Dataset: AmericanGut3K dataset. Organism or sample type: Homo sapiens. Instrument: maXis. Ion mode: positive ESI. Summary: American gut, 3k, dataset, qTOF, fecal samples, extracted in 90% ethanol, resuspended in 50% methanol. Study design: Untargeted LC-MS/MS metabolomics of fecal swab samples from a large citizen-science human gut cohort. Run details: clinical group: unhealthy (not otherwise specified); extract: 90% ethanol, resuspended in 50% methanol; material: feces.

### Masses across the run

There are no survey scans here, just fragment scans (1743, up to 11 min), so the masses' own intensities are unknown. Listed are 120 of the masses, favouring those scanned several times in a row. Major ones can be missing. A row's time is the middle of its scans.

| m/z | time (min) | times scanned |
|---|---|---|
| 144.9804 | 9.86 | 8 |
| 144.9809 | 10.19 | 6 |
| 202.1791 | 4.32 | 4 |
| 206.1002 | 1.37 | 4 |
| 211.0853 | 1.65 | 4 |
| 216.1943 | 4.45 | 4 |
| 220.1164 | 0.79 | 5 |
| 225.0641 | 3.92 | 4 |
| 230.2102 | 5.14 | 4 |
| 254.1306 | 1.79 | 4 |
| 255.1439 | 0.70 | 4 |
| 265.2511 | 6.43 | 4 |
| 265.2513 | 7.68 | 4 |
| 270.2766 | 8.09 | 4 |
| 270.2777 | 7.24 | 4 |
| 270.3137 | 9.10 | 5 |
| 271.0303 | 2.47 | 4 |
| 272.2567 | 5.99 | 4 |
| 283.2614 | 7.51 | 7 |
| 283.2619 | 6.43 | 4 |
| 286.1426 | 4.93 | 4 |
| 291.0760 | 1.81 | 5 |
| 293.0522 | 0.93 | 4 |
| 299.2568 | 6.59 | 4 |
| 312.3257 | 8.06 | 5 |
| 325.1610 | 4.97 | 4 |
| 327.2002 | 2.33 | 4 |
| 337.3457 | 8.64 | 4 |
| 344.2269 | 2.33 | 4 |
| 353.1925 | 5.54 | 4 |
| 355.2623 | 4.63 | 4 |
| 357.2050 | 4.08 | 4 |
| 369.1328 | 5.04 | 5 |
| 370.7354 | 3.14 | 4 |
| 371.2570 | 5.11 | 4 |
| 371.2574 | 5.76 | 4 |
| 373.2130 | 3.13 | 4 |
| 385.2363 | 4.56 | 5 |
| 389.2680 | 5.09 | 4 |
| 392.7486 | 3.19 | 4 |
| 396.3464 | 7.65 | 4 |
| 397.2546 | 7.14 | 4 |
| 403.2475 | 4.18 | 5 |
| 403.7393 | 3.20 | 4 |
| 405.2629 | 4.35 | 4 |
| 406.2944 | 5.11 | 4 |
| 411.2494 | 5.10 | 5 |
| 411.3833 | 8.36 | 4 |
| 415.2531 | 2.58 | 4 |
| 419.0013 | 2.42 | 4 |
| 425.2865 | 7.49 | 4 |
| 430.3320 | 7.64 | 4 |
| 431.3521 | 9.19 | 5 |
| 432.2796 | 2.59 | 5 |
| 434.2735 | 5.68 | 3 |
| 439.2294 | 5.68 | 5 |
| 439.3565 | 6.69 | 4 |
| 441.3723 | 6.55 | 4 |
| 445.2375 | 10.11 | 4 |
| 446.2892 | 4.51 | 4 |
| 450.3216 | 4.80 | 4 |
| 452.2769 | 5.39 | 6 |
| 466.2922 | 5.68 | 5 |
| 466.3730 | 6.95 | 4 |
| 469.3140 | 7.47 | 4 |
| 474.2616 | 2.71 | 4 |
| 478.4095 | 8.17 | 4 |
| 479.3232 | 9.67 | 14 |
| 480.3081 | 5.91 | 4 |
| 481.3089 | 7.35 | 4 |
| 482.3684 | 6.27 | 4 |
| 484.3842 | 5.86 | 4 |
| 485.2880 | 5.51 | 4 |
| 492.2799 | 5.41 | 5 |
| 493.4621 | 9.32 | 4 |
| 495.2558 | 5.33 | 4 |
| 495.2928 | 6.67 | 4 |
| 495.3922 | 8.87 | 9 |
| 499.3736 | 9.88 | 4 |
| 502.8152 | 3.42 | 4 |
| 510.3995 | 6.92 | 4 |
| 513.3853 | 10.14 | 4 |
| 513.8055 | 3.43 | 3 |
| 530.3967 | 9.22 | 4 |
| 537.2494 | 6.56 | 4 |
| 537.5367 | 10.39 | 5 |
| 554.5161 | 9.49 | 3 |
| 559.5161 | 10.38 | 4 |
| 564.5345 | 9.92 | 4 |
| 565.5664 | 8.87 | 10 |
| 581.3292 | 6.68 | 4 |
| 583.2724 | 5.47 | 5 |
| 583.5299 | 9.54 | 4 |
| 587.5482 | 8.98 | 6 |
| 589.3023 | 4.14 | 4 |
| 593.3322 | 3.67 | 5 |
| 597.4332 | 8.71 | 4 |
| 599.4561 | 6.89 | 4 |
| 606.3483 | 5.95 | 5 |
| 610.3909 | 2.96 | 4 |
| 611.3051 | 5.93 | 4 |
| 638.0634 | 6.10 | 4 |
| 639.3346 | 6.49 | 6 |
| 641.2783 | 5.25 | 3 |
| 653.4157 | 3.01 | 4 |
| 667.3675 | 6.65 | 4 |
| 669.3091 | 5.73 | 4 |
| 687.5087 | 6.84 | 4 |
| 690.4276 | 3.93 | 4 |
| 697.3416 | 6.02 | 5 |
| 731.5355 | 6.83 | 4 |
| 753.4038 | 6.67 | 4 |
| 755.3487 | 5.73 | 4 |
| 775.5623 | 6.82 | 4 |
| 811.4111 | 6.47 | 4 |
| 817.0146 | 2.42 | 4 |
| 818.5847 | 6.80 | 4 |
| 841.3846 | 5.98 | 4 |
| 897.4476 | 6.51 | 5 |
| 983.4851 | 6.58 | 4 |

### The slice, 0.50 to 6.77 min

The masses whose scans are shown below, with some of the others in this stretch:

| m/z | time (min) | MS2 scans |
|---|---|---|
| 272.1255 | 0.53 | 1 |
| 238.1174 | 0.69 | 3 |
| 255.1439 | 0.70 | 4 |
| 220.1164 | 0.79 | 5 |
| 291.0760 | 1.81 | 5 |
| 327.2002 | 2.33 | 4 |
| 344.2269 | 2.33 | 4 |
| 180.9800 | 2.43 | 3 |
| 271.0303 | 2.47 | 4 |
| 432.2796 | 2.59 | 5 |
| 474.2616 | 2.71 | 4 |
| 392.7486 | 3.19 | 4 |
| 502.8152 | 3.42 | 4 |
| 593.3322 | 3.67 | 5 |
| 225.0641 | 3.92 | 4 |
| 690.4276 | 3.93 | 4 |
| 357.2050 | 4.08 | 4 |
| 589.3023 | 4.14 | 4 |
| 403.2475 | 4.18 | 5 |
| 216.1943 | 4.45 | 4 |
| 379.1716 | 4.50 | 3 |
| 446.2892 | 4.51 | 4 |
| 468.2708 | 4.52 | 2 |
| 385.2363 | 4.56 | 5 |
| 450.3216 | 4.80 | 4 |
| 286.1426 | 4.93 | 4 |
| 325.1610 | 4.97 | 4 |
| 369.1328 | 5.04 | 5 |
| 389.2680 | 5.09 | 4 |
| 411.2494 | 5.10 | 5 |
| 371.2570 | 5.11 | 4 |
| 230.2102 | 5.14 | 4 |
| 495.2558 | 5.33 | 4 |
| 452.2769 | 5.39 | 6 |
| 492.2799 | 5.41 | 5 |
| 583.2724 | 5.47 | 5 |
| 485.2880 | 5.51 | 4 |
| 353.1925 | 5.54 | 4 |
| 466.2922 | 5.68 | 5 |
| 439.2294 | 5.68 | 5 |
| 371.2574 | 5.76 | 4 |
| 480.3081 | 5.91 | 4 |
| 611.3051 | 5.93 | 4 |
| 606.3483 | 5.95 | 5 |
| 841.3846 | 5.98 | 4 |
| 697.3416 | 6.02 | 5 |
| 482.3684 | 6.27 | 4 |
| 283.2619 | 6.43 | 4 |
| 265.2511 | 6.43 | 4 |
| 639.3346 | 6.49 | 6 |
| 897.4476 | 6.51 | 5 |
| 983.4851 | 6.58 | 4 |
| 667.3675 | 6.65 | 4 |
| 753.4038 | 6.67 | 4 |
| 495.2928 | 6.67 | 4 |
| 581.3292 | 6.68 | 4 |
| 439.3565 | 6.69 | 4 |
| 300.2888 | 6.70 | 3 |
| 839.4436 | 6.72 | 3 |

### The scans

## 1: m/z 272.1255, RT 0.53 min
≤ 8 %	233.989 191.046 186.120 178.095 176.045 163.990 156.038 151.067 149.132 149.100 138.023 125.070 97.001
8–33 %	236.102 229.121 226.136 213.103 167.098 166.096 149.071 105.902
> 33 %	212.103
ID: Mass differences fit C2H4O2 to 212.103. Fragments with one fitting formula: 149.132 C11H17+.

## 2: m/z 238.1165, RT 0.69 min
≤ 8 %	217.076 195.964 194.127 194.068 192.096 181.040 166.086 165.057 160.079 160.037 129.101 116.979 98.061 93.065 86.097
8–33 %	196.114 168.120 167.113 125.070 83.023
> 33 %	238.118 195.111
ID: Mass differences fit HNCO to 195.111. Fragments with one fitting formula: 86.097 C5H12N+.

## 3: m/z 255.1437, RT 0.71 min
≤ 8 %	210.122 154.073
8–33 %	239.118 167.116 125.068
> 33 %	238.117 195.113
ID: Mass differences fit NH3 to 238.117. Tentative formulas, best first: C11H19N4O3+ 0.84. The first would be C11H18N4O3 as [M+H]+. Assuming C11H19N4O3+: fragments: 238.117 C11H16N3O3+, 210.122 C10H16N3O2+, 195.113 C10H15N2O2+.

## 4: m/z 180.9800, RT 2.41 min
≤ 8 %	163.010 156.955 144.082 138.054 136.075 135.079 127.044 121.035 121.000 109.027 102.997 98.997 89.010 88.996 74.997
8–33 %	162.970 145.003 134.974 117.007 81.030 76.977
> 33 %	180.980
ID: Mass differences fit H2O to 162.970, HCl to 145.003, CH2O2 to 134.974.

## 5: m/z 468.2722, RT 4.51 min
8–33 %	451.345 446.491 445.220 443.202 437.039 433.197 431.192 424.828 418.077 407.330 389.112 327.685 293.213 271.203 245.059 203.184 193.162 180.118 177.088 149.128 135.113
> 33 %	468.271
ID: Ion formula probably C26H39NNaO5+. Another ion of the same compound would help confirm this.

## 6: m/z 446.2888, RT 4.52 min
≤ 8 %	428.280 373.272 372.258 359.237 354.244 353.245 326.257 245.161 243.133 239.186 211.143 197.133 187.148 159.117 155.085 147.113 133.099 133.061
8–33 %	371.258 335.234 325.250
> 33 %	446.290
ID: Ion formula probably C26H40NO5+.
Peak assignments: m/z 155.085 C12H11+ | m/z 159.117 C12H15+ | m/z 187.148 C14H19+ | m/z 197.133 C15H17+ | m/z 325.250 C23H33O+ | m/z 353.245 C24H33O2+ (loss of C2H7NO3) | m/z 354.244 C23H32NO2+ (loss of C3H8O3) | m/z 371.258 C24H35O3+ (loss of C2H5NO2) | m/z 373.272 C24H37O3+ (loss of C2H3NO2) | m/z 428.280 C26H38NO4+ (loss of H2O) | m/z 446.290 C26H40NO5+ precursor

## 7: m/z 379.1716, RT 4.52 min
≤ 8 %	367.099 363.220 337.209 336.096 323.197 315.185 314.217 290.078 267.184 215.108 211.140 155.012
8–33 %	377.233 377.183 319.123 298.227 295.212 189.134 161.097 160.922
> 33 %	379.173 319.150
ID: Ion formula probably C18H28NaO7+. This scan alone may not settle the call.

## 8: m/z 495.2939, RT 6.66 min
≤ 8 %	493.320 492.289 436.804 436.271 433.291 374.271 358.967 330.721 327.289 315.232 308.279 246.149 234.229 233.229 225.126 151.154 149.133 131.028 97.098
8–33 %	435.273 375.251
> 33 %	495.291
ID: Ion formula probably C25H44NaO8+. This scan alone may not settle the call.

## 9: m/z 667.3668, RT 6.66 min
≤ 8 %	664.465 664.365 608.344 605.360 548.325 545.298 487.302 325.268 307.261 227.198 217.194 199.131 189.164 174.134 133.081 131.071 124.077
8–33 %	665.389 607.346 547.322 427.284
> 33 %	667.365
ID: Mass differences fit C2H4O2 to 607.346, C6H12O6 to 487.302. Fragments with one fitting formula: 174.134 C6H16N5O+, 131.071 C6H11O3+.

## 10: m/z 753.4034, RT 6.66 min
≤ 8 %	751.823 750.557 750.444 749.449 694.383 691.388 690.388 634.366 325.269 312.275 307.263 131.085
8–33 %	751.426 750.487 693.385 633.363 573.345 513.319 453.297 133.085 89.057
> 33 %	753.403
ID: Fragments with one fitting formula: 131.085 C10H11+.

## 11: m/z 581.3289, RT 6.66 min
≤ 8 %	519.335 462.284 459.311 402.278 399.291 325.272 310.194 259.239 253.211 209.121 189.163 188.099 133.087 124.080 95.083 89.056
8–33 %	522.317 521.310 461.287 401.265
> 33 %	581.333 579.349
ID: Mass differences fit C6H12O6 to 401.265. Fragments with one fitting formula: 133.087 C6H13O3+.

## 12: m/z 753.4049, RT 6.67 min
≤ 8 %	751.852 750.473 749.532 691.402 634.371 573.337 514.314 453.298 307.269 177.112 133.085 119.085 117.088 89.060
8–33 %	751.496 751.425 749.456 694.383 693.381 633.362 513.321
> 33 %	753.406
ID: Mass differences fit C2H4O2 to 693.381, C6H12O6 to 573.337. Fragments with one fitting formula: 119.085 C9H11+, 89.060 C4H9O2+.

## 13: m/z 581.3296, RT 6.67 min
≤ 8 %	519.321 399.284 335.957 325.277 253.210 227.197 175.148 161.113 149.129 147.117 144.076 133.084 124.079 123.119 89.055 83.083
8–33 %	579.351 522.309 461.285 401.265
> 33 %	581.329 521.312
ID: Ion formula probably C31H49O10+. This scan alone may not settle the call.

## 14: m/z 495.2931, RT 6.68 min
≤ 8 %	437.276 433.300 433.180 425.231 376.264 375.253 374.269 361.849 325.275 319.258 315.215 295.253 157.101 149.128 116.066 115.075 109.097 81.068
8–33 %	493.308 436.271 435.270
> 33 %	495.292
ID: Ion formula probably C25H44NaO8+.

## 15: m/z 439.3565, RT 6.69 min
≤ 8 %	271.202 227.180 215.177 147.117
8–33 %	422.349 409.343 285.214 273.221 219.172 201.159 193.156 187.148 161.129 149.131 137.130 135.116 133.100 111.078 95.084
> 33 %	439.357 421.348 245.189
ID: Ion formula probably C30H47O2+. This scan alone may not settle the call.

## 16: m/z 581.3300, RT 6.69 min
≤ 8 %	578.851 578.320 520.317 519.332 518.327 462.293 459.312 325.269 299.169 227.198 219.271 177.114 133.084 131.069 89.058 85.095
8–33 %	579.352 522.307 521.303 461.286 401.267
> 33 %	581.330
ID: Ion formula probably C31H49O10+. This scan alone may not settle the call.

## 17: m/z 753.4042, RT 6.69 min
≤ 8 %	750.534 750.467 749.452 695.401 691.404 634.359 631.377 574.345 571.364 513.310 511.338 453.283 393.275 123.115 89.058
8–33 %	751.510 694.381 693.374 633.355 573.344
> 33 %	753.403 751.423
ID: Unknown.

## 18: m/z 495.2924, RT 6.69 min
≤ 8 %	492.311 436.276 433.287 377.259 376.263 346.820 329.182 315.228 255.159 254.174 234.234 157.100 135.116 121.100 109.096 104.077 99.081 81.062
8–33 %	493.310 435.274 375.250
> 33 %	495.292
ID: Ion formula probably C25H44NaO8+.
Peak assignments: m/z 99.081 C6H11O+ | m/z 121.100 C9H13+ | m/z 135.116 C10H15+ | m/z 157.100 C12H13+ | m/z 255.159 C14H23O4+ | m/z 315.228 C19H32NaO2+ | m/z 435.274 C25H39O6+ | m/z 495.292 C25H44NaO8+ precursor

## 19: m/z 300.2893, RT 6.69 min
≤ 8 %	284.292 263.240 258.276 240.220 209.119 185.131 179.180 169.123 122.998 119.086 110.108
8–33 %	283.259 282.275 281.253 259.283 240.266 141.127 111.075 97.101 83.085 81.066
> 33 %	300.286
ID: Fragments with one fitting formula: 97.101 C7H13+, 83.085 C6H11+.

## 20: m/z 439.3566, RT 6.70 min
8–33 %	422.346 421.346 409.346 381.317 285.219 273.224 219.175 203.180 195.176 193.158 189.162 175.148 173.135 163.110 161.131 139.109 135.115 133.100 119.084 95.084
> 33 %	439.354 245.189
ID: Ion formula C30H47O2+; adduct and structure open.

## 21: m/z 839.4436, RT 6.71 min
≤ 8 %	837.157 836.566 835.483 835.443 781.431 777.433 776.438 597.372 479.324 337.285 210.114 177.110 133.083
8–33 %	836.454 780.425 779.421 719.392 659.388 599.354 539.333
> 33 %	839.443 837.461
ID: Ion formula probably C41H68NaO16+. This scan alone may not settle the call.

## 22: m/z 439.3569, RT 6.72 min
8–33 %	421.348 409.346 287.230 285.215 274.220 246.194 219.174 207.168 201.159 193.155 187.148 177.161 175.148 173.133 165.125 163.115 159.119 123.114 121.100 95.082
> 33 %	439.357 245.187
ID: Ion formula C30H47O2+; adduct and structure open. This scan alone may not settle the call.

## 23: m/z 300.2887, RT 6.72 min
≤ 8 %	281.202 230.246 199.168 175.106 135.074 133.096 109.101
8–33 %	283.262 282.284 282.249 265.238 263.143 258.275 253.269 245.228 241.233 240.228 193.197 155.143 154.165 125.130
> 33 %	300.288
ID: Ion formula probably C18H38NO2+.

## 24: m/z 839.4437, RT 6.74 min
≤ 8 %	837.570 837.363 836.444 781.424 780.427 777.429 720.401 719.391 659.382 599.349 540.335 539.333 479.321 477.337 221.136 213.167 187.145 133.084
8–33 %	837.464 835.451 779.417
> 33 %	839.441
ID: Ion formula probably C41H68NaO16+. This scan alone may not settle the call.

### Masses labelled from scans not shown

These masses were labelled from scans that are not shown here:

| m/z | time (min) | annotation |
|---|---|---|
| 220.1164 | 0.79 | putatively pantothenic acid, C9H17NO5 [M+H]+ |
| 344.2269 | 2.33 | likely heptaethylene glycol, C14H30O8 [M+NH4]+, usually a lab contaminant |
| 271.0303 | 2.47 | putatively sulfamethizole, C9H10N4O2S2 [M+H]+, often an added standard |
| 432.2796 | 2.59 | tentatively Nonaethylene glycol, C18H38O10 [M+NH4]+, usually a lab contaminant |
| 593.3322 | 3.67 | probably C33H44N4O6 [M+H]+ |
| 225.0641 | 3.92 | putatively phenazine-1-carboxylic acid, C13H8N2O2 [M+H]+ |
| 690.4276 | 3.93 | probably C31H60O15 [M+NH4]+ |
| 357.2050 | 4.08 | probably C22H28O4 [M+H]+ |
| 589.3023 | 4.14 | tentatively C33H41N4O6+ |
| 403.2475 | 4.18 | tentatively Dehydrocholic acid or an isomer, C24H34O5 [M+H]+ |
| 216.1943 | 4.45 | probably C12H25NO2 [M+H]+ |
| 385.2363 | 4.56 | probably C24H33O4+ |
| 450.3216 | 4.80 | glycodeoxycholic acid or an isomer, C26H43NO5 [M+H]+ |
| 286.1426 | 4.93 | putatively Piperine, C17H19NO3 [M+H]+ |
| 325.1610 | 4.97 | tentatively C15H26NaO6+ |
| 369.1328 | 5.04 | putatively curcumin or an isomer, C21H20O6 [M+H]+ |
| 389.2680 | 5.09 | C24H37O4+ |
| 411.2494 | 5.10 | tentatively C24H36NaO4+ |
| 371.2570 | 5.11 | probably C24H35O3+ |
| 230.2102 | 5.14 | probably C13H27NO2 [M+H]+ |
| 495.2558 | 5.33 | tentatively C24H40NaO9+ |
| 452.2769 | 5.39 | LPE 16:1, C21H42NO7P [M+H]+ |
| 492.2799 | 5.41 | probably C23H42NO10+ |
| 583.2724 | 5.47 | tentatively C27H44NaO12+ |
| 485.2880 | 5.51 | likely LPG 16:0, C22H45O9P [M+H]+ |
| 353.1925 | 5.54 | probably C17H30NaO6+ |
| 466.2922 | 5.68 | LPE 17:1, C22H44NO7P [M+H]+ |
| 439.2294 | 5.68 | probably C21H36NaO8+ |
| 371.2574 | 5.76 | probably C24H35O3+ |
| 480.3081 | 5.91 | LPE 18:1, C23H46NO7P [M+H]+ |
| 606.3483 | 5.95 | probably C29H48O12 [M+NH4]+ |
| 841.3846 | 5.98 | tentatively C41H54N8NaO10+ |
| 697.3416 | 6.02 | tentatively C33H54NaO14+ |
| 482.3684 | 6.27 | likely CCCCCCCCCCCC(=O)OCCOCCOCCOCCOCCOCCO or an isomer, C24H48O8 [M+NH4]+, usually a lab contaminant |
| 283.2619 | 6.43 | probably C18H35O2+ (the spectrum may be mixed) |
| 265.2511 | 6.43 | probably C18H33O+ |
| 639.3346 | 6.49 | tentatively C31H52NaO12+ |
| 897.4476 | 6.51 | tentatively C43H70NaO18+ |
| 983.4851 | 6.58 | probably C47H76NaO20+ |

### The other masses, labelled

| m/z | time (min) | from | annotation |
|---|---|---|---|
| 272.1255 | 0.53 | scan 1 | unknown |
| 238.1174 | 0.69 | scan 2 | unknown |
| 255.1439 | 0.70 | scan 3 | unknown |
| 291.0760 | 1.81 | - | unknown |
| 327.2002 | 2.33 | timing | probably [M+H]+ of the molecule that gives 344.2269 (likely heptaethylene glycol), usually a lab contaminant |
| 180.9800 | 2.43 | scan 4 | unknown |
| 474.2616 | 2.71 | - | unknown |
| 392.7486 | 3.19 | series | probably an ethoxylated polymer, one of a series 44.026 Da apart in neutral mass |
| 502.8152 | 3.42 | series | probably an ethoxylated polymer, one of a series 44.026 Da apart in neutral mass |
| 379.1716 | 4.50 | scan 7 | tentatively C18H28NaO7+ |
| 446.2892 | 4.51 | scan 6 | tentatively C26H40NO5+ |
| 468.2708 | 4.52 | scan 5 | tentatively C26H39NNaO5+ |
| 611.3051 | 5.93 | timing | probably [M+Na]+ of the molecule that gives 606.3483 (C29H48O12) |
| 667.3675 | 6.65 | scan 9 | unknown |
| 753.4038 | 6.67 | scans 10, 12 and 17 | unknown |
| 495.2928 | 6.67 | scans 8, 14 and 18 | tentatively C25H44NaO8+ |
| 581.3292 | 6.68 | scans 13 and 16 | tentatively C31H49O10+ |
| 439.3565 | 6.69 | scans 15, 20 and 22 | tentatively C30H47O2+ |
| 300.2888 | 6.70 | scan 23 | tentatively C18H38NO2+ |
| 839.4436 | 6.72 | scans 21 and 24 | tentatively C41H68NaO16+ |

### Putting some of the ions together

- At 2.33 min, 2 masses probably come from one molecule, likely heptaethylene glycol (C14H30O8), usually a lab contaminant: 344.2269 [M+NH4]+ and 327.2002 [M+H]+.
- At 5.95 min, 2 masses probably come from one molecule, C29H48O12: 606.3483 [M+NH4]+ and 611.3051 [M+Na]+.